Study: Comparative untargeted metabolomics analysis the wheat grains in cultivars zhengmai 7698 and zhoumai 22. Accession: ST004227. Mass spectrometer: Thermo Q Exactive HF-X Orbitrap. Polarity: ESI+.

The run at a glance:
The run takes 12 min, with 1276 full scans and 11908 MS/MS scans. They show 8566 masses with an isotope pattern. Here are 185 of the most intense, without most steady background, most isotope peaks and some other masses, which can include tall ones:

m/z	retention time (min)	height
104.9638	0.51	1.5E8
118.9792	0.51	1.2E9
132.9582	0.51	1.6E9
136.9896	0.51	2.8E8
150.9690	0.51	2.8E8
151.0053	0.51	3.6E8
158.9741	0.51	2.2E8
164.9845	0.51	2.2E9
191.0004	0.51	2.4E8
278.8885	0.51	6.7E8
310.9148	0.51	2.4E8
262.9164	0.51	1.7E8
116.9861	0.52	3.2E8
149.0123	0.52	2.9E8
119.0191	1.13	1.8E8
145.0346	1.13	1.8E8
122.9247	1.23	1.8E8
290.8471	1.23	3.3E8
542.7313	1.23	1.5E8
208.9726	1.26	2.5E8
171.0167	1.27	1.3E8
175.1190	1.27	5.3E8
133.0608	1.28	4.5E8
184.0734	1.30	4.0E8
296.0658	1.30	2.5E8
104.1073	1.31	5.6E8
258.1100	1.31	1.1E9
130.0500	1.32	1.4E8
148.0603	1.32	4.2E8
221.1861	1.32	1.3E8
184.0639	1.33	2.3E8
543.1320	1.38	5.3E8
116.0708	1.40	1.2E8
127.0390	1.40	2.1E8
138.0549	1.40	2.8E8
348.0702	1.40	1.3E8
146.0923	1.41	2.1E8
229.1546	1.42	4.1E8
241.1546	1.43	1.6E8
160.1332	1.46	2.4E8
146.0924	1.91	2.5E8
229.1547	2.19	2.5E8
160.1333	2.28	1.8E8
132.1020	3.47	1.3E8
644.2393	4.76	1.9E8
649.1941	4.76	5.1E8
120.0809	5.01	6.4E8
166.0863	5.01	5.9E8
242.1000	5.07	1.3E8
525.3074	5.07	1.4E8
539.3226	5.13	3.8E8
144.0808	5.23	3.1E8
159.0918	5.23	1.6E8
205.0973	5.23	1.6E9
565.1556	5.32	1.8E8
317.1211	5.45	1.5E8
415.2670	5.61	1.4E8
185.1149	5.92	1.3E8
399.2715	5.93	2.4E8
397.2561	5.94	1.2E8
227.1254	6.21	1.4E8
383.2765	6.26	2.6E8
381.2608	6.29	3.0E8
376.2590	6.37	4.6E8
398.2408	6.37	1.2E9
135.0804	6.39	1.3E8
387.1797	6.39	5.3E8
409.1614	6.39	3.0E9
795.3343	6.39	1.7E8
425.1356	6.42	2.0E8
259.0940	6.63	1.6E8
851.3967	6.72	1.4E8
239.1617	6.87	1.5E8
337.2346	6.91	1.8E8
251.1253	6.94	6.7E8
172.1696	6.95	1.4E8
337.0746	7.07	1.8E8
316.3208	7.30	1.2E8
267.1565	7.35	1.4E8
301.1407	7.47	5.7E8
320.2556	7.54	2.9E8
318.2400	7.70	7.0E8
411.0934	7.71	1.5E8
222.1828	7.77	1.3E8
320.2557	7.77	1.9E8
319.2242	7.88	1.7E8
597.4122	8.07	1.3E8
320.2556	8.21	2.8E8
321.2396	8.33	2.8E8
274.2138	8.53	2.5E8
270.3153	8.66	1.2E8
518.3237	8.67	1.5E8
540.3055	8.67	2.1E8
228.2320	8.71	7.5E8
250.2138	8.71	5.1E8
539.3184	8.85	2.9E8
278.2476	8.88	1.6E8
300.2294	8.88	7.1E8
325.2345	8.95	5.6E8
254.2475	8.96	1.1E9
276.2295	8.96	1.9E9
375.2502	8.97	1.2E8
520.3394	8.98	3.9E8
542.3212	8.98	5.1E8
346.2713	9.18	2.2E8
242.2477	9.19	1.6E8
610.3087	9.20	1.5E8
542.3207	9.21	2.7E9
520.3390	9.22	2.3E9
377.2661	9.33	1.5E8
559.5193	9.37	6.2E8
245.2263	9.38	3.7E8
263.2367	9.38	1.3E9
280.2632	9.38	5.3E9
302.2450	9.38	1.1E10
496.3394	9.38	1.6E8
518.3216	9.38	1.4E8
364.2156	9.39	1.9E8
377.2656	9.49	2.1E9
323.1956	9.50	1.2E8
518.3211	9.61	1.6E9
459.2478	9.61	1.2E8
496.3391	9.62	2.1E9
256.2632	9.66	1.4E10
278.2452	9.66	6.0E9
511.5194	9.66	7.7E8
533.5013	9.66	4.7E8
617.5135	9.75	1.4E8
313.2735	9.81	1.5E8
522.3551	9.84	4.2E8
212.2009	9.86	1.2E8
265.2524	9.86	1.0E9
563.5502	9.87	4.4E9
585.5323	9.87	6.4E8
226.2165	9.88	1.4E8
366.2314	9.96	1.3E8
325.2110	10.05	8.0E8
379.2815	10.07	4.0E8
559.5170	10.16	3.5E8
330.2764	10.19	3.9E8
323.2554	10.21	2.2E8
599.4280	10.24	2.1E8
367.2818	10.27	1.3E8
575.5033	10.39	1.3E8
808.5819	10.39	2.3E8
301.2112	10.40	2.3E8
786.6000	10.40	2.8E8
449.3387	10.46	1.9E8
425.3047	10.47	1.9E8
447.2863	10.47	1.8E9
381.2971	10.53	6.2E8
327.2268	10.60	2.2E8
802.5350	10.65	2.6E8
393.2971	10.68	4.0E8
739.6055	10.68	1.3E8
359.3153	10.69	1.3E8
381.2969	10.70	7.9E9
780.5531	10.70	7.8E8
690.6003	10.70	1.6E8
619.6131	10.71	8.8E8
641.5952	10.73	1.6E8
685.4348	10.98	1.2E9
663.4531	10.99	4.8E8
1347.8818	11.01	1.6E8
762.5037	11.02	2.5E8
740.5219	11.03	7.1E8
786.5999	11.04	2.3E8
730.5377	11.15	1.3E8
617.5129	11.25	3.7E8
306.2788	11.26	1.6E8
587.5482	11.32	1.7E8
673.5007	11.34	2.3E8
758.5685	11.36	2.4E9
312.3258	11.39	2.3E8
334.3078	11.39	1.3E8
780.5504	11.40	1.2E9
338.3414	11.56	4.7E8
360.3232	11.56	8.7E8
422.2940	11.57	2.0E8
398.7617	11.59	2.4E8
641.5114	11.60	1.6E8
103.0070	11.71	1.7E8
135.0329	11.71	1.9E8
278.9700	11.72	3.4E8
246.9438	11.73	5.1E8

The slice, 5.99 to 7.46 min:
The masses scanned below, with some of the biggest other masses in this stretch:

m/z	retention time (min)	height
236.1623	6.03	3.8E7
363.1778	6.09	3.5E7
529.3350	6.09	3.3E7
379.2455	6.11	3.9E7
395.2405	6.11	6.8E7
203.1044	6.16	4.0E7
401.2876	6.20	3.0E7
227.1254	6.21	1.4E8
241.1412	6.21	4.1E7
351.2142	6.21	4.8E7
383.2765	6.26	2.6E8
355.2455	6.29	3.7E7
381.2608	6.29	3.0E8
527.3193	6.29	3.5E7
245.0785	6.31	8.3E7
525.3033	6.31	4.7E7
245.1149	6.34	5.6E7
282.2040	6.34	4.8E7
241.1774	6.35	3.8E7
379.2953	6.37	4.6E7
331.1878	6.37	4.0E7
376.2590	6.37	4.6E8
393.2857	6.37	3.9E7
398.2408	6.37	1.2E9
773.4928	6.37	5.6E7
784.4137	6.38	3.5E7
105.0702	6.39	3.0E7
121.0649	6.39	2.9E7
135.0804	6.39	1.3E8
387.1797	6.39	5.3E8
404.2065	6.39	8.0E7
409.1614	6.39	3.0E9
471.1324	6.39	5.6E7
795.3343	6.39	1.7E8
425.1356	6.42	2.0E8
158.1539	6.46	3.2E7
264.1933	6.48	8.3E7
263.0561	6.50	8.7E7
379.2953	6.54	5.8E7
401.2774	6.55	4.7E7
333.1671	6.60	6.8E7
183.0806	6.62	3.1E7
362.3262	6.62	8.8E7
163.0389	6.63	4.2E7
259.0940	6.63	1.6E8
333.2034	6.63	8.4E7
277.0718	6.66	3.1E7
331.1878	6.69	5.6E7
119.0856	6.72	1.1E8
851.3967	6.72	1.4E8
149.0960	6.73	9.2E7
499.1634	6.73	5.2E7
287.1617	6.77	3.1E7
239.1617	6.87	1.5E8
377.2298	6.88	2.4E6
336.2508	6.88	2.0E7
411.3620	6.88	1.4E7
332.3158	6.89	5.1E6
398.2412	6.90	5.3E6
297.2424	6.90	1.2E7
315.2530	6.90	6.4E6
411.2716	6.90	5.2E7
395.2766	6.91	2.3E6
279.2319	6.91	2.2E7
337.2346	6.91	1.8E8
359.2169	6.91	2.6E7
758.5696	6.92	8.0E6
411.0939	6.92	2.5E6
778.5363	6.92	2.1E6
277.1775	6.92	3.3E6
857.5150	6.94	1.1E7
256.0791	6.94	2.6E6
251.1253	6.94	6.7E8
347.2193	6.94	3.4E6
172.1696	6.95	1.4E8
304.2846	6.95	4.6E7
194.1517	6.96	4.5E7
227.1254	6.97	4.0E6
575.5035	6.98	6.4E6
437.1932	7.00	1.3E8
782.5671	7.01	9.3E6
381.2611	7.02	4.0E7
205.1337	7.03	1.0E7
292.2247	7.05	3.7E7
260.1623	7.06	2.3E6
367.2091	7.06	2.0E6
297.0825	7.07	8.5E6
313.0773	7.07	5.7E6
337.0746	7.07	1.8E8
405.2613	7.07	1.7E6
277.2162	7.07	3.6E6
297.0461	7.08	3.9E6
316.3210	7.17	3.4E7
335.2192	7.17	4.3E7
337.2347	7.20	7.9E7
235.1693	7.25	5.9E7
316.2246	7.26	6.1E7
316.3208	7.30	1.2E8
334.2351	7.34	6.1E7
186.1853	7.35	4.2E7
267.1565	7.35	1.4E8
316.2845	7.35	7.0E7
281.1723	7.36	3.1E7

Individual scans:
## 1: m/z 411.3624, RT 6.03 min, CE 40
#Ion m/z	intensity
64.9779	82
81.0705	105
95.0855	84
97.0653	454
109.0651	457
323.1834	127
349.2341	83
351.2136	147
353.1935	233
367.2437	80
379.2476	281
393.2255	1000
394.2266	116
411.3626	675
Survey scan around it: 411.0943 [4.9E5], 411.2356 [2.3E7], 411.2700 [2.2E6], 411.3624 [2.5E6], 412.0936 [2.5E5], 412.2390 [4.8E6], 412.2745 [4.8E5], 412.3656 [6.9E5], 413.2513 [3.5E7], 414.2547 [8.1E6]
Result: Tentative composition C29H47O+. The spectrum may be mixed.

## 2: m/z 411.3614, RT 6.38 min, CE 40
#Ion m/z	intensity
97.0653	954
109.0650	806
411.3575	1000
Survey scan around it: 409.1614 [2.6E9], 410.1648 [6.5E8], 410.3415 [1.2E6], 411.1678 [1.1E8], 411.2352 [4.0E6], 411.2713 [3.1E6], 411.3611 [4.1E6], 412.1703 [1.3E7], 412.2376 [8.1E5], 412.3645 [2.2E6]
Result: Tentative composition C29H47O+. Likely class: Steroids and steroid derivatives. The spectrum may be mixed.
Fragment ions: 97.0653 C6H9O+ | 109.0650 C7H9O+
Structure candidates for C29H46O [M+H]+, most likely first: 18% Stigmasta-4,22-dien-3-one, CCC(C=CC(C)C1CCC2C3CCC4=CC(=O)CCC4(C)C3CCC12C)C(C)C | 4% C=C(CCC(C)C1CCC2C3CCC4=CC(=O)CCC4(C)C3CCC12C)C(C)(C)C | 3% CCC(=CCC(C)C)C(C)C1CCC2C3CCC4=CC(=O)CCC4(C)C3CCC12C | 75% not listed

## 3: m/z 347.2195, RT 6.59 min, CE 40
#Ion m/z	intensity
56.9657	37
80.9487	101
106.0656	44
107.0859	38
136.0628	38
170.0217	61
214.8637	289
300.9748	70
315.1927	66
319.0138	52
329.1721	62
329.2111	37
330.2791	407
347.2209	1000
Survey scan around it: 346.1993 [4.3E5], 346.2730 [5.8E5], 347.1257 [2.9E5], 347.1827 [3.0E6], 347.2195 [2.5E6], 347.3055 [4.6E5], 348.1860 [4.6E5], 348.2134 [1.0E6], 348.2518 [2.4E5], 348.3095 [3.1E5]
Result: Ion formula C19H32NaO4+; adduct and structure open. Another ion of the same compound would help confirm this. The spectrum may be mixed.

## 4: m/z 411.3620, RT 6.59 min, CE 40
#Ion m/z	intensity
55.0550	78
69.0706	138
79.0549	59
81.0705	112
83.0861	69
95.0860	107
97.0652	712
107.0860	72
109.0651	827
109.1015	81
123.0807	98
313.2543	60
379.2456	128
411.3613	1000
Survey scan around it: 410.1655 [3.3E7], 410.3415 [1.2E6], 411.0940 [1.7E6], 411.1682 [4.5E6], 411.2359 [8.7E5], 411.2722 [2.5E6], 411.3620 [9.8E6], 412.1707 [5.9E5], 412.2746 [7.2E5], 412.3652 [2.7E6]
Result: Likely formula C29H46O ([M+H]+, ion C29H47O+). Likely class: Steroids and steroid derivatives.
Fragment ions: 55.0550 C4H7+ | 69.0706 C5H9+ | 79.0549 C6H7+ | 81.0705 C6H9+ | 83.0861 C6H11+ | 95.0860 C7H11+ | 97.0652 C6H9O+ | 107.0860 C8H11+ | 109.0651 C7H9O+ | 109.1015 C8H13+ | 123.0807 C8H11O+ | 313.2543 C22H33O+ (loss of C7H14) | 411.3613 C29H47O+ (precursor)
Structure candidates for C29H46O [M+H]+, most likely first: 21% Stigmasta-4,22-dien-3-one, CCC(C=CC(C)C1CCC2C3CCC4=CC(=O)CCC4(C)C3CCC12C)C(C)C | 3% C=C(CCC(C)C1CCC2C3CCC4=CC(=O)CCC4(C)C3CCC12C)C(C)CC | 76% not listed

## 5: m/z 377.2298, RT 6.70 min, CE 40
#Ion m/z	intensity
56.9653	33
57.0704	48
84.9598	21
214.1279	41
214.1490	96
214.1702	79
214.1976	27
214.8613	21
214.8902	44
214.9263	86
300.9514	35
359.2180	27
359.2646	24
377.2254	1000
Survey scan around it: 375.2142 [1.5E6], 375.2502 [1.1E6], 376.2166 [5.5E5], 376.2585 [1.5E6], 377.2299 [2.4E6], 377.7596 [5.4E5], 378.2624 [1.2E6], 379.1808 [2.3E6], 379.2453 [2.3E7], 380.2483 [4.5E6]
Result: By mass alone: 57.0704 C4H9+.

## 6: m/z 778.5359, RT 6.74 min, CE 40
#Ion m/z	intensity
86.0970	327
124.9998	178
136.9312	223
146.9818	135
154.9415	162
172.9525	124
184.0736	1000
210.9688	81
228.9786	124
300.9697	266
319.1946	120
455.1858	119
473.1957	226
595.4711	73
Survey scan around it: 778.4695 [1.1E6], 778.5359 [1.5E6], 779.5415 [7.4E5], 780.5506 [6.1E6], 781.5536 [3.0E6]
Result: Likely formula C44H76NO8P ([M+H]+, ion C44H77NO8P+). Likely class: Glycerophospholipids.
Fragment ions: 86.0970 C5H12N+ | 124.9998 C2H6O4P+ | 184.0736 C5H15NO4P+ | 228.9786 C7H4NO6P+• | 319.1946 C22H25NO+• | 455.1858 C22H32O8P+

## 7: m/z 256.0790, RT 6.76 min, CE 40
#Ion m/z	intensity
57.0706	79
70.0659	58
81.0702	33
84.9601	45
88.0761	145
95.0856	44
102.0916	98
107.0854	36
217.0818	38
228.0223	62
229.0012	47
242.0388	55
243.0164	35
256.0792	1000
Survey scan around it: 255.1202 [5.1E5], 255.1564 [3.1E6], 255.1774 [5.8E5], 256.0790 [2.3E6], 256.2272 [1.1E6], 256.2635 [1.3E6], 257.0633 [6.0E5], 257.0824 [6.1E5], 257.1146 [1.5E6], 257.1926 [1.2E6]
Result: Formula candidates: C15H14NOS+ 0.78. If right, neutral C15H13NOS, [M+H]+. Assuming C15H14NOS+: peaks explained: 81.0702 C6H9+, 70.0659 C4H8N+. The spectrum may be mixed.

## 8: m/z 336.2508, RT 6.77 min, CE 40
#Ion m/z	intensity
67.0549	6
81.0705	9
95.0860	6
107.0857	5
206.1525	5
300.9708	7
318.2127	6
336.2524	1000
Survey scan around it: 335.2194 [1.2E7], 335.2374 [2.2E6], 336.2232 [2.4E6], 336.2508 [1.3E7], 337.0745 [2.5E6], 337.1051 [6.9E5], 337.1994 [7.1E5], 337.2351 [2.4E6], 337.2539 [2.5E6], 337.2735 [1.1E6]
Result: Tentative composition C18H35NNaO3+. A better scan would help confirm this.
Fragment ions: 67.0549 C5H7+ | 81.0705 C6H9+ | 95.0860 C7H11+ | 107.0857 C8H11+ | 206.1525 C11H21NNaO+ | 336.2524 C18H35NNaO3+ (precursor)
Structure candidates for C18H35NO3 [M+Na]+, most likely first: 23% N-palmitoylglycine, CCCCCCCCCCCCCCCC(=O)NCC(=O)O | 77% not listed

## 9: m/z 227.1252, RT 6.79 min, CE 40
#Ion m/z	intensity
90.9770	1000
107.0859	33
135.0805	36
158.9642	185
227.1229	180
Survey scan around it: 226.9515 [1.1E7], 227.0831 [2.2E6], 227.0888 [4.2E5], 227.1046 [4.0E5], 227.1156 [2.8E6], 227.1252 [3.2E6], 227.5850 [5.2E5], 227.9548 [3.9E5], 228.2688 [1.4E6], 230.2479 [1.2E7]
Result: Tentative composition C10H20NaO4+. This spectrum alone may not be enough to confirm it. Much of the strong signal is not assigned to this ion. The spectrum may be mixed.

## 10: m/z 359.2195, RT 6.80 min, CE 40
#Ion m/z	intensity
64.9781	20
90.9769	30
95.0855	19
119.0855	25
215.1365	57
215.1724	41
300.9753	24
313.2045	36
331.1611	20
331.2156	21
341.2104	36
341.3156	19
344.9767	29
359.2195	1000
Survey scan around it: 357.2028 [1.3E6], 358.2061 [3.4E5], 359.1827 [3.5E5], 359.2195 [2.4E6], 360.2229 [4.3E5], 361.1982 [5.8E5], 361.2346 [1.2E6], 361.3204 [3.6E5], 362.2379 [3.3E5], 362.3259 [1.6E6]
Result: Tentative composition C20H32NaO4+.

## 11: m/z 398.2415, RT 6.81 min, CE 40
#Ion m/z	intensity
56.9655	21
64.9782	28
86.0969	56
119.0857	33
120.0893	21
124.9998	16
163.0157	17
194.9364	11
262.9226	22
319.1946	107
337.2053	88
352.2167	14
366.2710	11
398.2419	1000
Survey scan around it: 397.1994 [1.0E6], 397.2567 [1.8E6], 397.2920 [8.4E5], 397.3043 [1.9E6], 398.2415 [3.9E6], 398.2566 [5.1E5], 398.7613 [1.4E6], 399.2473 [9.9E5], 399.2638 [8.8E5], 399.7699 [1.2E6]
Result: Ion formula C21H33N3NaO3+; adduct and structure open. Another ion of the same compound would help confirm this.

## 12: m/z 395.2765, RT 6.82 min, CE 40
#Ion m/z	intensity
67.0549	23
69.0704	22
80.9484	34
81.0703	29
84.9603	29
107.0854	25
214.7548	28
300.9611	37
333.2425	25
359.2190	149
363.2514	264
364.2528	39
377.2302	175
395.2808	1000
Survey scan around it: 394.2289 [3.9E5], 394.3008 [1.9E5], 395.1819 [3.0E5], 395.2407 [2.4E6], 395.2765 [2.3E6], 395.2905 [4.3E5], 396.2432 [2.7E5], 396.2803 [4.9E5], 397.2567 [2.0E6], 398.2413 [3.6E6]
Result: Losses from the precursor: CH4O to 363.2514. By mass alone: 107.0854 C8H11+, 81.0703 C6H9+, 69.0704 C5H9+, 67.0549 C5H7+. The spectrum may be mixed.

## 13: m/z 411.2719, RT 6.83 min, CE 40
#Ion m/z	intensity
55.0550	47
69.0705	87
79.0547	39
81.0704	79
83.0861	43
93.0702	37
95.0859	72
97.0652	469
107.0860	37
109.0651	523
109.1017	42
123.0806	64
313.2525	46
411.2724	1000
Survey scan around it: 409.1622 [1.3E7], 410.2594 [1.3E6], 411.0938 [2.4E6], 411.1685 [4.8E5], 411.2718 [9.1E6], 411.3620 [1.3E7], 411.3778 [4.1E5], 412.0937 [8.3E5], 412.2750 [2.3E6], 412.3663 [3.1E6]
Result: By mass alone: 123.0806 C8H11O+, 109.1017 C8H13+, 109.0651 C7H9O+, 107.0860 C8H11+, 97.0652 C6H9O+, 95.0859 C7H11+, 93.0702 C7H9+, 83.0861 C6H11+, 81.0704 C6H9+, 79.0547 C6H7+, 69.0705 C5H9+, 55.0550 C4H7+. Formula candidates: C27H39OS+ 0.19. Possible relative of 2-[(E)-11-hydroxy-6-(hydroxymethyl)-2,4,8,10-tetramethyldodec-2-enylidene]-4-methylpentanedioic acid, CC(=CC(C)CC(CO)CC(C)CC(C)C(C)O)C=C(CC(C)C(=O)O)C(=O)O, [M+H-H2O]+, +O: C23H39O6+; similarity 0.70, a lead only. The spectrum may be mixed.

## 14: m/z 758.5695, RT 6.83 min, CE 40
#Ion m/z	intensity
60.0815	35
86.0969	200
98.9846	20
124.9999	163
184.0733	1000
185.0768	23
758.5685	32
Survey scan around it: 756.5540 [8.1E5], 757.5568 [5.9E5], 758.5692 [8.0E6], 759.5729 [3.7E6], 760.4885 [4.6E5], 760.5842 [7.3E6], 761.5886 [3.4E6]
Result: [M+H]+ of PC 34:2, C42H80NO8P (rule-based lipid annotation).
Fragment ions: 86.0969 C5H12N+ | 124.9999 C2H6O4P+ | 184.0733 C5H15NO4P+ | 758.5685 C42H81NO8P+ (precursor)

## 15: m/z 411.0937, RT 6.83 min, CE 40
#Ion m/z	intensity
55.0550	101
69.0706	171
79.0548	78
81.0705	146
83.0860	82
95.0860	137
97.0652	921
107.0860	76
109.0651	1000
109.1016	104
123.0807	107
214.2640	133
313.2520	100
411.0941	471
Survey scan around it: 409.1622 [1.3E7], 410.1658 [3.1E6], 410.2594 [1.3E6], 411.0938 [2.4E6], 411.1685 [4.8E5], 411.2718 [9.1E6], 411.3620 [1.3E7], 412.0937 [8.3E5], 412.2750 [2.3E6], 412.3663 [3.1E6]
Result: By mass alone: 123.0807 C8H11O+, 109.1016 C8H13+, 109.0651 C7H9O+, 107.0860 C8H11+, 97.0652 C6H9O+, 95.0860 C7H11+, 83.0860 C6H11+, 81.0705 C6H9+, 79.0548 C6H7+, 69.0706 C5H9+, 55.0550 C4H7+. Formula candidates: C18H19O11+ 0.22. The spectrum may be mixed.

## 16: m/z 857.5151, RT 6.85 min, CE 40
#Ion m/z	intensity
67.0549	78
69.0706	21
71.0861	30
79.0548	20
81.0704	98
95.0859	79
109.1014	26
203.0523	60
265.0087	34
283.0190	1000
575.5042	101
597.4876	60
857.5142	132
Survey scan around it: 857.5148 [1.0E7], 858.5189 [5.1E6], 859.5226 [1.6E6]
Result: Likely formula C43H79O13P ([M+Na]+, ion C43H79NaO13P+). Likely class: Glycerophospholipids.
Fragment ions: 67.0549 C5H7+ | 81.0704 C6H9+ | 95.0859 C7H11+ | 203.0523 C6H12NaO6+ | 283.0190 C6H13NaO9P+ | 857.5142 C43H79NaO13P+ (precursor)

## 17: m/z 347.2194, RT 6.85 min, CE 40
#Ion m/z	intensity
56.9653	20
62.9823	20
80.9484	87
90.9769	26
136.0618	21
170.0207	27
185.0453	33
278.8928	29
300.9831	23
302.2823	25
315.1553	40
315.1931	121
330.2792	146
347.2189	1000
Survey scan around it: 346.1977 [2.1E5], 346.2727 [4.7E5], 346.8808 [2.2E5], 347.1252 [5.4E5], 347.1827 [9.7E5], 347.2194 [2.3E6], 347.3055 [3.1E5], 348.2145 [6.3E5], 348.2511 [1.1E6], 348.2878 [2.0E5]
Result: Ion formula C19H32NaO4+; adduct and structure open. Another ion of the same compound would help confirm this.

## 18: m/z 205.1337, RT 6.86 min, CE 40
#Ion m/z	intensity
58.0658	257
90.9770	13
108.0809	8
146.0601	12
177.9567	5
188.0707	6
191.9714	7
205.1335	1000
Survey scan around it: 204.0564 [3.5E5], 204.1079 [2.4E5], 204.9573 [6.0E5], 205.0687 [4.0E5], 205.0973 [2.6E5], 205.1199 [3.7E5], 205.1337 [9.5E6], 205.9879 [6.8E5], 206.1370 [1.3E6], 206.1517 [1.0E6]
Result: Likely formula C12H16N2O ([M+H]+, ion C12H17N2O+).
Fragment ions: 58.0658 C3H8N+ | 146.0601 C9H8NO+ (loss of C3H9N) | 205.1335 C12H17N2O+ (precursor)
Structure candidates for C12H16N2O [M+H]+, most likely first: 49% N-Methylcytisine, CN1CC2CC(C1)c1cccc(=O)n1C2 | 51% not listed

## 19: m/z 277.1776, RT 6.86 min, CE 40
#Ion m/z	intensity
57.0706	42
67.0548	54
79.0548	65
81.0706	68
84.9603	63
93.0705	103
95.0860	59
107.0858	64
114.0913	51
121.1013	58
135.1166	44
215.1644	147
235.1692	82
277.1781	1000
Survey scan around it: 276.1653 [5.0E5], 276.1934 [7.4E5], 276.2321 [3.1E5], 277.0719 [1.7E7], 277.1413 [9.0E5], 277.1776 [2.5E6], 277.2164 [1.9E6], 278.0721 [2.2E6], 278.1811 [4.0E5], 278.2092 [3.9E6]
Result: Tentative composition C15H26NaO3+. A better scan would help confirm this. The spectrum may be mixed.
Fragment ions: 57.0706 C4H9+ | 67.0548 C5H7+ | 79.0548 C6H7+ | 81.0706 C6H9+ | 93.0705 C7H9+ | 95.0860 C7H11+ | 107.0858 C8H11+ | 121.1013 C9H13+ | 135.1166 C10H15+ | 215.1644 C12H23O3+ (loss of C3H3Na) | 235.1692 C15H23O2+ | 277.1781 C15H26NaO3+ (precursor)

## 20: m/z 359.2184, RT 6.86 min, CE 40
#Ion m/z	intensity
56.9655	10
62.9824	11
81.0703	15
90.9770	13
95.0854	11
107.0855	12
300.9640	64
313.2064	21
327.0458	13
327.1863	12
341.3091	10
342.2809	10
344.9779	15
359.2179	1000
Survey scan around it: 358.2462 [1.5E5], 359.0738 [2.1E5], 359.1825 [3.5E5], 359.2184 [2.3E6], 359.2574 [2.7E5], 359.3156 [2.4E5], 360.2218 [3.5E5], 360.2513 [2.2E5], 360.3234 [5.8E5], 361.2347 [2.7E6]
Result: By mass alone: 107.0855 C8H11+, 95.0854 C7H11+, 81.0703 C6H9+.

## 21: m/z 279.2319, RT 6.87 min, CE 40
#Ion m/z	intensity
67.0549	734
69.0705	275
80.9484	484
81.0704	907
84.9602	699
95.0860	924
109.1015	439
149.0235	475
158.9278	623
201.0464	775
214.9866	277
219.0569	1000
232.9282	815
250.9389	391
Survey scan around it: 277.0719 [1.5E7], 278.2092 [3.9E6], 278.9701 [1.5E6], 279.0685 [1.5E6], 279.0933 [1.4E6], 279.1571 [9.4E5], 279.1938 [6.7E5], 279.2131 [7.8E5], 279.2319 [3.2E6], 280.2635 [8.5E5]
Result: By mass alone: 109.1015 C8H13+, 95.0860 C7H11+, 81.0704 C6H9+, 69.0705 C5H9+, 67.0549 C5H7+. The spectrum may be mixed.

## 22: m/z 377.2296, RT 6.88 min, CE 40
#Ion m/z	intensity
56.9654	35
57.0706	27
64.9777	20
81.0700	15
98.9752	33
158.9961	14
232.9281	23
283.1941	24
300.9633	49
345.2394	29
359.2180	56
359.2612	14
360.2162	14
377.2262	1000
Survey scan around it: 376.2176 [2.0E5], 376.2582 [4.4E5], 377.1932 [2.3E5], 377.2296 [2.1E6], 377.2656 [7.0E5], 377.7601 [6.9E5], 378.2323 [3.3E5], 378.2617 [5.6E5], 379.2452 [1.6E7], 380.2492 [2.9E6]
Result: By mass alone: 81.0700 C6H9+, 57.0706 C4H9+.

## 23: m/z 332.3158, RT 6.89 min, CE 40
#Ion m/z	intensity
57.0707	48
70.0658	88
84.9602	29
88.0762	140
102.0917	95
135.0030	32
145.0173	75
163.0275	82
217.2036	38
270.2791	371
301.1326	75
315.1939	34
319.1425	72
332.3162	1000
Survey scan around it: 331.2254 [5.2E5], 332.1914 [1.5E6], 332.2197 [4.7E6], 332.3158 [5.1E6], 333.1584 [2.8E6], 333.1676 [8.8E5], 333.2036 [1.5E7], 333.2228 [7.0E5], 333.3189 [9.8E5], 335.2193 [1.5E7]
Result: Likely formula C19H41NO3 ([M+H]+, ion C19H42NO3+). Likely class: Organonitrogen compounds. The spectrum may be mixed.
Fragment ions: 57.0707 C4H9+ | 70.0658 C4H8N+ | 88.0762 C4H10NO+ | 102.0917 C5H12NO+ | 270.2791 C17H36NO+ (loss of C2H6O2) | 332.3162 C19H42NO3+ (precursor)
Structure candidates for C19H41NO3 [M+H]+, most likely first: 20% CCCCCCCCCCCCCN(CCO)CCOCCO (in silico) | 80% not listed

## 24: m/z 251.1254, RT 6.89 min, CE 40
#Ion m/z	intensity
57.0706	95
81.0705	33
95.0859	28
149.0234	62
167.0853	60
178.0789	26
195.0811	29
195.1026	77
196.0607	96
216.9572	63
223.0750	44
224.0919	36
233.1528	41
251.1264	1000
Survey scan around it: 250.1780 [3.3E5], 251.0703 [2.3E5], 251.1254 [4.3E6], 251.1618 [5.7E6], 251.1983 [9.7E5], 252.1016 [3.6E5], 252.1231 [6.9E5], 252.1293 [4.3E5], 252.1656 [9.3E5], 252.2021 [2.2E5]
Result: Ion formula C12H20NaO4+; adduct and structure open. Another ion of the same compound would help confirm this. The spectrum may be mixed.

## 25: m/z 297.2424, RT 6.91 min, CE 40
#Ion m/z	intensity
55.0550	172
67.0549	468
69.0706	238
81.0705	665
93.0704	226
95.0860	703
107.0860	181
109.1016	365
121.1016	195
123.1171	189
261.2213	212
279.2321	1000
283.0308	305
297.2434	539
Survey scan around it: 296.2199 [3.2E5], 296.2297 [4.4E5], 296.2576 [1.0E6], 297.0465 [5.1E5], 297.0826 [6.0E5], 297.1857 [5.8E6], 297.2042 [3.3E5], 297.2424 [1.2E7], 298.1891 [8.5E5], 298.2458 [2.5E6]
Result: Ion formula C18H33O3+; adduct and structure open.
Fragment ions: 55.0550 C4H7+ | 67.0549 C5H7+ | 69.0706 C5H9+ | 81.0705 C6H9+ | 93.0704 C7H9+ | 95.0860 C7H11+ | 107.0860 C8H11+ | 109.1016 C8H13+ | 121.1016 C9H13+ | 123.1171 C9H15+ | 261.2213 C18H29O+ (loss of 2 H2O) | 279.2321 C18H31O2+ (loss of H2O) | 297.2434 C18H33O3+ (precursor)

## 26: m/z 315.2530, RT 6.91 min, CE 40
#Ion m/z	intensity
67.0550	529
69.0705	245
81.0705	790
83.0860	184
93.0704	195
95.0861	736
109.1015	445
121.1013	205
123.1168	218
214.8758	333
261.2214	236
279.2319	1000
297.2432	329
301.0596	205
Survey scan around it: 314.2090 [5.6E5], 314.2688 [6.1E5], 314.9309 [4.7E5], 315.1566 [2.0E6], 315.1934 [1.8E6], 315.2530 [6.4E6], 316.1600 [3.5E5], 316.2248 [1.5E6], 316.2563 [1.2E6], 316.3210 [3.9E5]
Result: Tentatively the lipid FA 18:1;O2 (C18H34O4, [M+H]+).
Fragment ions: 67.0550 C5H7+ | 69.0705 C5H9+ | 81.0705 C6H9+ | 83.0860 C6H11+ | 93.0704 C7H9+ | 95.0861 C7H11+ | 109.1015 C8H13+ | 121.1013 C9H13+ | 123.1168 C9H15+ | 261.2214 C18H29O+ (loss of 3 H2O) | 279.2319 C18H31O2+ (loss of 2 H2O) | 297.2432 C18H33O3+ (loss of H2O)

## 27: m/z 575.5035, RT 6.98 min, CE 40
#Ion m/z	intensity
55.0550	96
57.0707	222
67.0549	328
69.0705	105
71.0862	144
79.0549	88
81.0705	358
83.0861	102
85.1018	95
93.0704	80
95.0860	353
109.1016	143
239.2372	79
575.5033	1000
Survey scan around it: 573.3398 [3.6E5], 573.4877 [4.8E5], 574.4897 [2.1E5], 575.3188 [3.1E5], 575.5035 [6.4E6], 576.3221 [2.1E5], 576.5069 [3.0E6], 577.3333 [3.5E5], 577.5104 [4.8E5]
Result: Likely formula C37H68O5 ([M+H-H2O]+, ion C37H67O4+). Likely class: Glycerolipids.
Fragment ions: 55.0550 C4H7+ | 57.0707 C4H9+ | 67.0549 C5H7+ | 69.0705 C5H9+ | 71.0862 C5H11+ | 79.0549 C6H7+ | 81.0705 C6H9+ | 83.0861 C6H11+ | 85.1018 C6H13+ | 93.0704 C7H9+ | 95.0860 C7H11+ | 109.1016 C8H13+ | 239.2372 C16H31O+ | 575.5033 C37H67O4+ (precursor)

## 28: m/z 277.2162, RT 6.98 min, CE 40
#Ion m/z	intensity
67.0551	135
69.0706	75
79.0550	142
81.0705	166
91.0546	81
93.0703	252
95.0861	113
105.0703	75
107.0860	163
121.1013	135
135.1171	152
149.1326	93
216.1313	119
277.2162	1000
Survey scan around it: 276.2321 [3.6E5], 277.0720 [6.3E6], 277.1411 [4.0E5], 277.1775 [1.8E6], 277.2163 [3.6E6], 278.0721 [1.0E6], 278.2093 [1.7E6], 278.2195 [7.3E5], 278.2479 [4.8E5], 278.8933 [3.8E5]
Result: Ion formula C18H29O2+; adduct and structure open.
Fragment ions: 67.0551 C5H7+ | 69.0706 C5H9+ | 79.0550 C6H7+ | 81.0705 C6H9+ | 91.0546 C7H7+ | 93.0703 C7H9+ | 95.0861 C7H11+ | 105.0703 C8H9+ | 107.0860 C8H11+ | 121.1013 C9H13+ | 135.1171 C10H15+ | 149.1326 C11H17+ | 277.2162 C18H29O2+ (precursor)

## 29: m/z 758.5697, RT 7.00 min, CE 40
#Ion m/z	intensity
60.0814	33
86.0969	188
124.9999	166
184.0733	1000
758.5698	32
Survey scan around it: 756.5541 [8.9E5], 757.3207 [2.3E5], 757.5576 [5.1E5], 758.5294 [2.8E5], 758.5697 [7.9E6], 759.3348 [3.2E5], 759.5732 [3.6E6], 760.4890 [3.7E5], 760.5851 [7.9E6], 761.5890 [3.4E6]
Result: PC 34:2, C42H80NO8P, [M+H]+; phosphatidylcholine by its class-specific fragments.
Fragment ions: 86.0969 C5H12N+ | 124.9999 C2H6O4P+ | 184.0733 C5H15NO4P+ | 758.5698 C42H81NO8P+ (precursor)

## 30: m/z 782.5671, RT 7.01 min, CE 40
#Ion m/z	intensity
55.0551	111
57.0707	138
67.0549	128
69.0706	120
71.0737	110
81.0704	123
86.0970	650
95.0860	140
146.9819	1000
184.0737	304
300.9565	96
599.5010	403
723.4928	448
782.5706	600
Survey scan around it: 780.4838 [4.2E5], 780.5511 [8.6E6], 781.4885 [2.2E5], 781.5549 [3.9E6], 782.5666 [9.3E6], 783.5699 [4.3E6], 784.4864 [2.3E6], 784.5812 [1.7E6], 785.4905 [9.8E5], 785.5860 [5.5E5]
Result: Tentative composition C42H82NNaO8P+. Likely class: Glycerophospholipids.
Fragment ions: 55.0551 C4H7+ | 57.0707 C4H9+ | 67.0549 C5H7+ | 69.0706 C5H9+ | 81.0704 C6H9+ | 86.0970 C5H12N+ | 95.0860 C7H11+ | 146.9819 C2H5NaO4P+ | 599.5010 C37H68NaO4+ | 723.4928 C39H73NaO8P+ (loss of C3H9N) | 782.5706 C42H82NNaO8P+ (precursor)

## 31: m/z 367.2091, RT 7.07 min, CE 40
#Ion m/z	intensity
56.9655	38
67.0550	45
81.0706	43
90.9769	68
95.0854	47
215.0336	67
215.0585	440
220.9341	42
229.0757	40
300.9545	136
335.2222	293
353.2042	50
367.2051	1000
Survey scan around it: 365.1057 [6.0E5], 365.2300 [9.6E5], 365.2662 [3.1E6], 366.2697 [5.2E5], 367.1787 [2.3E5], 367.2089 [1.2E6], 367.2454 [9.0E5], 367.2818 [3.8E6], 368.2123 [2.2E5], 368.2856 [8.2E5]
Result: By mass alone: 95.0854 C7H11+, 81.0706 C6H9+, 67.0550 C5H7+. The spectrum may be mixed.

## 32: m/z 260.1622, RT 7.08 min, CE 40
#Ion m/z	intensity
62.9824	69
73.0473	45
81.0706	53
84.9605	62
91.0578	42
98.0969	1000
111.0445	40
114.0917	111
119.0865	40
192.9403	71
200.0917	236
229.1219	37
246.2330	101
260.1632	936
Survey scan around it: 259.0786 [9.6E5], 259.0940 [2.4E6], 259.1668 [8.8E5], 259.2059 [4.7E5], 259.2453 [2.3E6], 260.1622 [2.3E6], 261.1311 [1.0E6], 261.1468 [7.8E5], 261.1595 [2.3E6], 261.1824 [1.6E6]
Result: By mass alone: 114.0917 C6H12NO+, 98.0969 C6H12N+, 81.0706 C6H9+.

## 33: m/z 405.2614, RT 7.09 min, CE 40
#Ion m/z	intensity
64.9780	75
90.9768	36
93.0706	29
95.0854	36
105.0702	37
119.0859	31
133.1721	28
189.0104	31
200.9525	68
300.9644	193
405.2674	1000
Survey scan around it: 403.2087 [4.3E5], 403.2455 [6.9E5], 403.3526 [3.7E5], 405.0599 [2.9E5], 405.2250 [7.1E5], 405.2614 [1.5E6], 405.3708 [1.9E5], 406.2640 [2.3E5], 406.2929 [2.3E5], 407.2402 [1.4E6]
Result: By mass alone: 119.0859 C9H11+, 105.0702 C8H9+, 95.0854 C7H11+, 93.0706 C7H9+.

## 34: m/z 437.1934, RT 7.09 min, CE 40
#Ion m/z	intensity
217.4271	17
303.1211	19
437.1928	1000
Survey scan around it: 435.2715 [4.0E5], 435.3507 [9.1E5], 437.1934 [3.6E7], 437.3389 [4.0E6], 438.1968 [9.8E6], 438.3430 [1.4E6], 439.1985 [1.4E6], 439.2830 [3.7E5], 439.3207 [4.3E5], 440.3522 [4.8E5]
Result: Tentative composition C24H30NaO6+. A better scan would help confirm this.
Fragment ions: 303.1211 C15H20NaO5+ | 437.1928 C24H30NaO6+ (precursor)
Structure candidates for C24H30O6 [M+Na]+, most likely first: 6% CCc1ccc(C2OC3COC(c4ccc(CC)cc4)OC3C(C(O)CO)O2)cc1 | 3% Eplerenone, COC(=O)C1CC2=CC(=O)CCC2(C)C23OC2CC2(C)C(CCC24CCC(=O)O4)C13 | 3% Dimethyldibenzylidene sorbitol, Cc1ccc(C2OC3COC(c4ccc(C)c(C)c4)OC3C(C(O)CO)O2)cc1C | 88% not listed

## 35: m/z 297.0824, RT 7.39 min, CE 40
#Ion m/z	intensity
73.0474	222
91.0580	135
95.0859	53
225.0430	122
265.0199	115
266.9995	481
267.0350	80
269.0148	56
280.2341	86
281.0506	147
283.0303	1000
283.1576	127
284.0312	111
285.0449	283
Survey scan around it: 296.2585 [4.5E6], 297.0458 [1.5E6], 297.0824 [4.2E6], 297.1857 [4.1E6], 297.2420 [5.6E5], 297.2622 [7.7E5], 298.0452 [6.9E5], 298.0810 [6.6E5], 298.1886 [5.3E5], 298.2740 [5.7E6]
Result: Reads as metal adduct ion. A better scan would help confirm this. The spectrum may be mixed.

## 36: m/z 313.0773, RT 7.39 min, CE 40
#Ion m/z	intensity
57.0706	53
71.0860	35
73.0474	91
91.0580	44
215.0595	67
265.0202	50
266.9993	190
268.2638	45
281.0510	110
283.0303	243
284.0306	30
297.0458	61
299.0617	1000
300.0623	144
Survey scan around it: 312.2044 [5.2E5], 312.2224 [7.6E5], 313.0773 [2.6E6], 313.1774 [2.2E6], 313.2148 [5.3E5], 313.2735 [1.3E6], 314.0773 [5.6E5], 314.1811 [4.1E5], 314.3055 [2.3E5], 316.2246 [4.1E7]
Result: By mass alone: 57.0706 C4H9+. The spectrum may be mixed.

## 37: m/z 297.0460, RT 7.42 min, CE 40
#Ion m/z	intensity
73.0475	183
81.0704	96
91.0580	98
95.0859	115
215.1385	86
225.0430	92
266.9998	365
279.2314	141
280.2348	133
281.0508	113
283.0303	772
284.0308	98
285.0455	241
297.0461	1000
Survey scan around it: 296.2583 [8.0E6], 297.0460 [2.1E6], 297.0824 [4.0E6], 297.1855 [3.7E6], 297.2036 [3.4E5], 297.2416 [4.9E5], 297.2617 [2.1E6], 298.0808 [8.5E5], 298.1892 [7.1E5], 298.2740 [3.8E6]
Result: Formula candidates: C13H14ClN2O2S+ 0.63; C12H14N2O3PS+ 0.12. Assuming C13H14ClN2O2S+: fragments: 283.0303 C12H12ClN2O2S+, 266.9998 C11H8ClN2O2S+, 225.0430 C10H10ClN2O2+, 95.0859 C7H11+, 81.0704 C6H9+. The spectrum may be mixed.

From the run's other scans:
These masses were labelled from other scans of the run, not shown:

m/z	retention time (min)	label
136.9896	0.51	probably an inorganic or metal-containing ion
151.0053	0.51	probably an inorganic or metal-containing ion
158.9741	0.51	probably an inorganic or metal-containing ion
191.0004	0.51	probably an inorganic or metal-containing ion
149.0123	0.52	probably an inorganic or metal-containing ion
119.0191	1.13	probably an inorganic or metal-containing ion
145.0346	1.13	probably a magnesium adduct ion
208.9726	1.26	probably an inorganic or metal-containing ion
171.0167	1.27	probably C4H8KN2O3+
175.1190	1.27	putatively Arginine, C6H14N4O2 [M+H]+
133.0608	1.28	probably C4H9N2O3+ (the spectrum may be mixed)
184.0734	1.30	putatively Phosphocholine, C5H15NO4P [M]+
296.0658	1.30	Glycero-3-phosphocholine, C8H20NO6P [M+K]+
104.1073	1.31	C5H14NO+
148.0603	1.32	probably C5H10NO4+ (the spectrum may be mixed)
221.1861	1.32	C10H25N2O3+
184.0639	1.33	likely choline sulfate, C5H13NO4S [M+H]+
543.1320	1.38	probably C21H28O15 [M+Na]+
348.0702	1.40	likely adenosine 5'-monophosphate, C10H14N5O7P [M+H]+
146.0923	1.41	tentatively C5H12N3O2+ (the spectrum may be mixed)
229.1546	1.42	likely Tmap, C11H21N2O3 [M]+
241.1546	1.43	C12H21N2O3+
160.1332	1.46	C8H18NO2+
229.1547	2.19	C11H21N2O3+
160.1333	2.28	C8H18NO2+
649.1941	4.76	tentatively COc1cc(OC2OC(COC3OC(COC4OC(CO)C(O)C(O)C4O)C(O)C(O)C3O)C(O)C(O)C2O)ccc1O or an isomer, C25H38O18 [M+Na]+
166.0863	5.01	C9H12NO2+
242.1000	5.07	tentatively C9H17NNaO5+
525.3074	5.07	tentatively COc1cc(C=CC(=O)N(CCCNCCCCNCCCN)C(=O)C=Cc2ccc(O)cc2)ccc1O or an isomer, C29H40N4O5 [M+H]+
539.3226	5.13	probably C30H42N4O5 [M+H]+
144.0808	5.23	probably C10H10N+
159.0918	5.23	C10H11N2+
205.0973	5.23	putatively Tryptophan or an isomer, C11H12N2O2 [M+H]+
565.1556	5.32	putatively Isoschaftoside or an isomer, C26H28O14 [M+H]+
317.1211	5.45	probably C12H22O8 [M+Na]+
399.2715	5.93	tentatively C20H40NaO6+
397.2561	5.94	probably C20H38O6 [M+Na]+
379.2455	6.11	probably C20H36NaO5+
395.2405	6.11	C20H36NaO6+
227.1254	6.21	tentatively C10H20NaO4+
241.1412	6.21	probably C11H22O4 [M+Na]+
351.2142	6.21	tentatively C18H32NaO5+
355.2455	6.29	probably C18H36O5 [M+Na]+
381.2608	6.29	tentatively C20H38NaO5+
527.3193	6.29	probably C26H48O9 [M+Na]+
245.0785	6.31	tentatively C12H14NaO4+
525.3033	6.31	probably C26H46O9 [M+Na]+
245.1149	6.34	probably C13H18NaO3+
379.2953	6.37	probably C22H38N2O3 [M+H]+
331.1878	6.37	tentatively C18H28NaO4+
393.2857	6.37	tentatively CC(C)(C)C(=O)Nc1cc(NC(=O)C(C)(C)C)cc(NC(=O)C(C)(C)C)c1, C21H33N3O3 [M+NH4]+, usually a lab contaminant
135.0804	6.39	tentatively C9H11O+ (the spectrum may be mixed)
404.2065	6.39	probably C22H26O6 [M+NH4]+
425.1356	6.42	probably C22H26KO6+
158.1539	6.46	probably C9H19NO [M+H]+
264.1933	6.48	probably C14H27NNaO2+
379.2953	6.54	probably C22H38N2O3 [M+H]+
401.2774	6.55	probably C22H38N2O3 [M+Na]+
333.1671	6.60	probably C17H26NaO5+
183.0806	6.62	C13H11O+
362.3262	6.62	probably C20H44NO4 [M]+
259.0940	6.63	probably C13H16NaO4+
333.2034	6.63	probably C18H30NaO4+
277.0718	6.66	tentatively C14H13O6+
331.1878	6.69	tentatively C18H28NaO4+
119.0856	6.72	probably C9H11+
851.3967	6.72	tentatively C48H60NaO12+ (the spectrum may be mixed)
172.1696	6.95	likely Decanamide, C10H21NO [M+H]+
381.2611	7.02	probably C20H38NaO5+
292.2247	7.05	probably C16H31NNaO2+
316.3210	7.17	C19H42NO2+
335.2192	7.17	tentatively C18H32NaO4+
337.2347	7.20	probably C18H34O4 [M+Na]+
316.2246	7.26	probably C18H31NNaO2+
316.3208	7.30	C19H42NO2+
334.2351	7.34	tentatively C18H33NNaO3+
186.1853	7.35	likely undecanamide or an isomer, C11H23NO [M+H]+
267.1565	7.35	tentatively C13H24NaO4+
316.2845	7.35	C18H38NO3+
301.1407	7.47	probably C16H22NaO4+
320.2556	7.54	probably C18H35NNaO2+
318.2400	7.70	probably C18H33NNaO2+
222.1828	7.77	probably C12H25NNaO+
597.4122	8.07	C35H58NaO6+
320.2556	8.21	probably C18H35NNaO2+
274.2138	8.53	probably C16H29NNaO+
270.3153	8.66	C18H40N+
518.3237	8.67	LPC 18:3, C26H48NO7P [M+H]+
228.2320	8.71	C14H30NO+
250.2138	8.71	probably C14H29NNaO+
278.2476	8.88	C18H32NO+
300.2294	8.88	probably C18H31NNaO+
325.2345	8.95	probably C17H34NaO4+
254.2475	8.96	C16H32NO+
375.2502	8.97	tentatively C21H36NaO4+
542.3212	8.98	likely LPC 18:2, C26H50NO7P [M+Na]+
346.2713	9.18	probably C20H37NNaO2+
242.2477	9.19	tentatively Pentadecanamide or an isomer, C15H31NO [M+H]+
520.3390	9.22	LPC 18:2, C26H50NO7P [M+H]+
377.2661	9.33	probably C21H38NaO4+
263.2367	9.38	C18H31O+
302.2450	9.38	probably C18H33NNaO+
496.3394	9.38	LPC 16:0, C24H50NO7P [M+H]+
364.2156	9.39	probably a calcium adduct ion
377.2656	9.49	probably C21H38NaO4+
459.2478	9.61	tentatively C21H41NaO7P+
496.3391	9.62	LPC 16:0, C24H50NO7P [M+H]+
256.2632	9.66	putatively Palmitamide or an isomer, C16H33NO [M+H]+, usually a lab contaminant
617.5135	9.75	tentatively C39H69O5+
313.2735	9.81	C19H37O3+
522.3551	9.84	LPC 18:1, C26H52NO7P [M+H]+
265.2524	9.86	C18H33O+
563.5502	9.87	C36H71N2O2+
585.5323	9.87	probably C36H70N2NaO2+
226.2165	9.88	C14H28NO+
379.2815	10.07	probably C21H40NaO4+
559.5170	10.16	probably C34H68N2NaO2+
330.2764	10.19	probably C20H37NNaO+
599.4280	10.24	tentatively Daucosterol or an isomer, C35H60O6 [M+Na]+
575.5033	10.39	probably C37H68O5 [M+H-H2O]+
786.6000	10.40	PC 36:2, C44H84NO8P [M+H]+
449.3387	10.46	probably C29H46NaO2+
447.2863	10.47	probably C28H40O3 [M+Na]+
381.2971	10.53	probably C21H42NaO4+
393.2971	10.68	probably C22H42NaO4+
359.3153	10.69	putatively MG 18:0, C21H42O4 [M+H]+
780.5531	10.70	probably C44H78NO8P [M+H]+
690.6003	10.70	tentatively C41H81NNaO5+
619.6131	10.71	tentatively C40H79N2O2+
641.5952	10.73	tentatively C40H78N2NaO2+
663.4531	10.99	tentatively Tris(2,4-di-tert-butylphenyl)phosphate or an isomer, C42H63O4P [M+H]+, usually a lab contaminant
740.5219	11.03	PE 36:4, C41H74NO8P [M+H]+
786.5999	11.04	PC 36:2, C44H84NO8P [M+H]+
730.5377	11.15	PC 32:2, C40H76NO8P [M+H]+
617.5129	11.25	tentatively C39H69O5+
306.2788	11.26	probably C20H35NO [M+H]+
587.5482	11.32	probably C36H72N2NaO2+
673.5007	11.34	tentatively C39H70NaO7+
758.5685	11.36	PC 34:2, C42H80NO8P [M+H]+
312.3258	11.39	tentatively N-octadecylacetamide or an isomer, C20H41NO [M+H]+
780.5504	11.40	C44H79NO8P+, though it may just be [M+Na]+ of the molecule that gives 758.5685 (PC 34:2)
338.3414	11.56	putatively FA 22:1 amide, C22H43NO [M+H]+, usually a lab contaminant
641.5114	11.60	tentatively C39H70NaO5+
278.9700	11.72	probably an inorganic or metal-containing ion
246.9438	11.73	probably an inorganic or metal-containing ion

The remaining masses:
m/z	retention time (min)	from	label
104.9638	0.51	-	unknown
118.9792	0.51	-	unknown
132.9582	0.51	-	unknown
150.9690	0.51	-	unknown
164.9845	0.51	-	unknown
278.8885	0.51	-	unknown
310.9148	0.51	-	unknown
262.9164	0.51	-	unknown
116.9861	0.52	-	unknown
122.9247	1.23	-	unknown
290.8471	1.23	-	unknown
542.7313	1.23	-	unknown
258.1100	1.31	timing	probably [M+H]+ of the molecule that gives 296.0658 (Glycero-3-phosphocholine)
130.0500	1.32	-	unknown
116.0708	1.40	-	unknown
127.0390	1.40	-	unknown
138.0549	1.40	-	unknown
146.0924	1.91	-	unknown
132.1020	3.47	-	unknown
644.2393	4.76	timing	probably [M+NH4]+ of the molecule that gives 649.1941 (C25H38O18)
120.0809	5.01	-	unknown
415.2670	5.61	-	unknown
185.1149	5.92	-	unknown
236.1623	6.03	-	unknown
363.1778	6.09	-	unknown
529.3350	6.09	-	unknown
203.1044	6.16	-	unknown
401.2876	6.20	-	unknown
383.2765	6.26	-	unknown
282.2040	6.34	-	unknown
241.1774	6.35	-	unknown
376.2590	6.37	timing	probably [M+H]+ of the molecule that gives 393.2857 (C21H33N3O3), usually a lab contaminant
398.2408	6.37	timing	probably [M+Na]+ of the molecule that gives 393.2857 (C21H33N3O3), usually a lab contaminant
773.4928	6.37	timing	probably [2M+Na]+ of the molecule that gives 393.2857 (C21H33N3O3), usually a lab contaminant
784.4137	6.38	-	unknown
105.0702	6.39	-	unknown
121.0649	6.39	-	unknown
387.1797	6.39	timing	probably [M+H]+ of the molecule that gives 404.2065 (C22H26O6)
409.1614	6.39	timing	probably [M+Na]+ of the molecule that gives 404.2065 (C22H26O6)
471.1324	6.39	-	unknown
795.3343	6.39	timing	probably [2M+Na]+ of the molecule that gives 404.2065 (C22H26O6)
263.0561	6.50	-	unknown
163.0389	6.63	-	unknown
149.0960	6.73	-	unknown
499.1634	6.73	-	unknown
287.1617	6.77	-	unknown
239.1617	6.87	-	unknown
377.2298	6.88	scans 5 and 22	unknown
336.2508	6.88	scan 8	tentatively C18H35NNaO3+
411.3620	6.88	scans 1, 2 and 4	probably C29H46O [M+H]+
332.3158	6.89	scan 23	probably C19H41NO3 [M+H]+ (the spectrum may be mixed)
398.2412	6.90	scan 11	probably C21H33N3NaO3+
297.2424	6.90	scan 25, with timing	probably [M+H-H2O]+ of the molecule that gives 315.2530 (tentatively FA 18:1;O2)
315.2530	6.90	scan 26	tentatively FA 18:1;O2, C18H34O4 [M+H]+
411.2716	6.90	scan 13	unknown
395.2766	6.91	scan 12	unknown
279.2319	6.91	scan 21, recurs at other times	unknown (perhaps background, or a peak's tail)
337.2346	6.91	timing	probably [M+Na]+ of the molecule that gives 315.2530 (tentatively FA 18:1;O2)
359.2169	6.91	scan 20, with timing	probably [M+2Na-H]+ of the molecule that gives 315.2530 (tentatively FA 18:1;O2)
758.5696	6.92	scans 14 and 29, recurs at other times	PC 34:2, C42H80NO8P [M+H]+ (perhaps background, or a peak's tail)
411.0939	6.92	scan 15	unknown
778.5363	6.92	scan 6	probably C44H76NO8P [M+H]+
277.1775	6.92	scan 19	tentatively C15H26NaO3+ (the spectrum may be mixed)
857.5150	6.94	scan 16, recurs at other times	probably C43H79O13P [M+Na]+ (perhaps background, or a peak's tail)
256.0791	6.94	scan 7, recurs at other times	unknown (perhaps background, or a peak's tail)
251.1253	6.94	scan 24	probably C12H20NaO4+ (the spectrum may be mixed)
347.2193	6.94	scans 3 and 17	probably C19H32NaO4+ (the spectrum may be mixed)
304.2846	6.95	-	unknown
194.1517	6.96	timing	probably [M+Na]+ of the molecule that gives 172.1696 (likely Decanamide)
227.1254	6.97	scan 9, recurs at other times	tentatively C10H20NaO4+ (the spectrum may be mixed) (perhaps background, or a peak's tail)
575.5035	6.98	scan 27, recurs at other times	probably C37H68O5 [M+H-H2O]+ (perhaps background, or a peak's tail)
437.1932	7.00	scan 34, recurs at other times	tentatively C24H30NaO6+ (perhaps background, or a peak's tail)
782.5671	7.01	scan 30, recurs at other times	tentatively C42H82NNaO8P+ (perhaps background, or a peak's tail)
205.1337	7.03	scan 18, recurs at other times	probably C12H16N2O [M+H]+ (perhaps background, or a peak's tail)
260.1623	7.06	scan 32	unknown
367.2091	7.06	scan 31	unknown
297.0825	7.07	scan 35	probably a metal adduct ion
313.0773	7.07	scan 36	unknown
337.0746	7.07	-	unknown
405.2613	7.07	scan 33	unknown
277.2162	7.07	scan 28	C18H29O2+
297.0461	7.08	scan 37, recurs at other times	unknown (perhaps background, or a peak's tail)
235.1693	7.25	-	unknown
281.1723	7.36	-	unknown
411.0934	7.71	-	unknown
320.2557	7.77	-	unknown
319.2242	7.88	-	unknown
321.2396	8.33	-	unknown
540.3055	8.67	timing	probably [M+Na]+ of the molecule that gives 518.3237 (LPC 18:3)
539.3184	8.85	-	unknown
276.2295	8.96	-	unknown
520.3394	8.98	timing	probably [M+H]+ of the molecule that gives 542.3212 (likely LPC 18:2)
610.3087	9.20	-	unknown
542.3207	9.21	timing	probably [M+Na]+ of the molecule that gives 520.3390 (LPC 18:2)
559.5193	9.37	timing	probably [2M+H]+ of the molecule that gives 302.2450 (C18H33NO)
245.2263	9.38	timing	probably [M+H-H2O]+ of the molecule that gives 263.2367 (C18H30O)
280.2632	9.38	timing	probably [M+H]+ of the molecule that gives 302.2450 (C18H33NO)
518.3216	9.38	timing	probably [M+Na]+ of the molecule that gives 496.3394 (LPC 16:0)
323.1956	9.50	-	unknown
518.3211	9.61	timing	probably [M+Na]+ of the molecule that gives 496.3391 (LPC 16:0)
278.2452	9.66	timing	probably [M+Na]+ of the molecule that gives 256.2632 (putatively Palmitamide or an isomer), usually a lab contaminant
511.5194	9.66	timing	probably [2M+H]+ of the molecule that gives 256.2632 (putatively Palmitamide or an isomer), usually a lab contaminant
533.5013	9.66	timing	probably [2M+Na]+ of the molecule that gives 256.2632 (putatively Palmitamide or an isomer), usually a lab contaminant
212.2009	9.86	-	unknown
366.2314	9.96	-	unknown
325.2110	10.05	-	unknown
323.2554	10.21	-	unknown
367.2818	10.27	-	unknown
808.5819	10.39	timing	probably [M+Na]+ of the molecule that gives 786.6000 (PC 36:2)
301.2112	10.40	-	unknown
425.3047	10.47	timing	probably [M+H]+ of the molecule that gives 447.2863 (C28H40O3)
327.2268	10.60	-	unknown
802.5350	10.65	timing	probably [M+Na]+ of the molecule that gives 780.5531 (C44H78NO8P)
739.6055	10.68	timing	probably [2M+Na]+ of the molecule that gives 359.3153 (putatively MG 18:0)
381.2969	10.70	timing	probably [M+Na]+ of the molecule that gives 359.3153 (putatively MG 18:0)
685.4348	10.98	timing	probably [M+Na]+ of the molecule that gives 663.4531 (tentatively Tris(2,4-di-tert-butylphenyl)phosphate or an isomer), usually a lab contaminant
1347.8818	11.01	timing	probably [2M+Na]+ of the molecule that gives 663.4531 (tentatively Tris(2,4-di-tert-butylphenyl)phosphate or an isomer), usually a lab contaminant
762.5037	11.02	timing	probably [M+Na]+ of the molecule that gives 740.5219 (PE 36:4)
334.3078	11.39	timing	probably [M+Na]+ of the molecule that gives 312.3258 (tentatively N-octadecylacetamide or an isomer)
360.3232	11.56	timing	probably [M+Na]+ of the molecule that gives 338.3414 (putatively FA 22:1 amide), usually a lab contaminant
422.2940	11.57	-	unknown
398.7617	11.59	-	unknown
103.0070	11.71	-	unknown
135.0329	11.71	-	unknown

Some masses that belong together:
- At 1.30 min, 2 masses probably come from one molecule, Glycero-3-phosphocholine (C8H20NO6P): 296.0658 [M+K]+ and 258.1100 [M+H]+.
- At 4.76 min, 2 masses probably come from one molecule, tentatively COc1cc(OC2OC(COC3OC(COC4OC(CO)C(O)C(O)C4O)C(O)C(O)C3O)C(O)C(O)C2O)ccc1O or an isomer (C25H38O18): 649.1941 [M+Na]+ and 644.2393 [M+NH4]+.
- At 6.37 min, 4 masses probably come from one molecule, tentatively CC(C)(C)C(=O)Nc1cc(NC(=O)C(C)(C)C)cc(NC(=O)C(C)(C)C)c1 (C21H33N3O3), usually a lab contaminant: 393.2857 [M+NH4]+, 376.2590 [M+H]+, 398.2408 [M+Na]+ and 773.4928 [2M+Na]+.
- At 6.39 min, 4 masses probably come from one molecule, C22H26O6: 404.2065 [M+NH4]+, 387.1797 [M+H]+, 409.1614 [M+Na]+ and 795.3343 [2M+Na]+.
- At 6.90 min, 4 masses probably come from one molecule, tentatively FA 18:1;O2 (C18H34O4): 315.2530 [M+H]+, 337.2346 [M+Na]+, 297.2424 [M+H-H2O]+ and 359.2169 [M+2Na-H]+.
- At 6.95 min, 2 masses probably come from one molecule, likely Decanamide (C10H21NO): 172.1696 [M+H]+ and 194.1517 [M+Na]+.
- At 8.67 min, 2 masses probably come from one molecule, LPC 18:3 (C26H48NO7P): 518.3237 [M+H]+ and 540.3055 [M+Na]+.
- At 8.98 min, 2 masses probably come from one molecule, likely LPC 18:2 (C26H50NO7P): 542.3212 [M+Na]+ and 520.3394 [M+H]+.
- At 9.22 min, 2 masses probably come from one molecule, LPC 18:2 (C26H50NO7P): 520.3390 [M+H]+ and 542.3207 [M+Na]+.
- At 9.38 min, 2 masses probably come from one molecule, LPC 16:0 (C24H50NO7P): 496.3394 [M+H]+ and 518.3216 [M+Na]+.
- At 9.38 min, 3 masses probably come from one molecule, C18H33NO: 302.2450 [M+Na]+, 280.2632 [M+H]+ and 559.5193 [2M+H]+.
- At 9.38 min, 2 masses probably come from one molecule, C18H30O: 263.2367 [M+H]+ and 245.2263 [M+H-H2O]+.
- At 9.62 min, 2 masses probably come from one molecule, LPC 16:0 (C24H50NO7P): 496.3391 [M+H]+ and 518.3211 [M+Na]+.
- At 9.66 min, 4 masses probably come from one molecule, putatively Palmitamide or an isomer (C16H33NO), usually a lab contaminant: 256.2632 [M+H]+, 278.2452 [M+Na]+, 511.5194 [2M+H]+ and 533.5013 [2M+Na]+.
- At 10.40 min, 2 masses probably come from one molecule, PC 36:2 (C44H84NO8P): 786.6000 [M+H]+ and 808.5819 [M+Na]+.
- At 10.47 min, 2 masses probably come from one molecule, C28H40O3: 447.2863 [M+Na]+ and 425.3047 [M+H]+.
- At 10.69 min, 3 masses probably come from one molecule, putatively MG 18:0 (C21H42O4): 359.3153 [M+H]+, 381.2969 [M+Na]+ and 739.6055 [2M+Na]+.
- At 10.70 min, 2 masses probably come from one molecule, C44H78NO8P: 780.5531 [M+H]+ and 802.5350 [M+Na]+.
- At 10.99 min, 3 masses probably come from one molecule, tentatively Tris(2,4-di-tert-butylphenyl)phosphate or an isomer (C42H63O4P), usually a lab contaminant: 663.4531 [M+H]+, 685.4348 [M+Na]+ and 1347.8818 [2M+Na]+.
- At 11.03 min, 2 masses probably come from one molecule, PE 36:4 (C41H74NO8P): 740.5219 [M+H]+ and 762.5037 [M+Na]+.
- At 11.39 min, 2 masses probably come from one molecule, tentatively N-octadecylacetamide or an isomer (C20H41NO): 312.3258 [M+H]+ and 334.3078 [M+Na]+.
- At 11.56 min, 2 masses probably come from one molecule, putatively FA 22:1 amide (C22H43NO), usually a lab contaminant: 338.3414 [M+H]+ and 360.3232 [M+Na]+.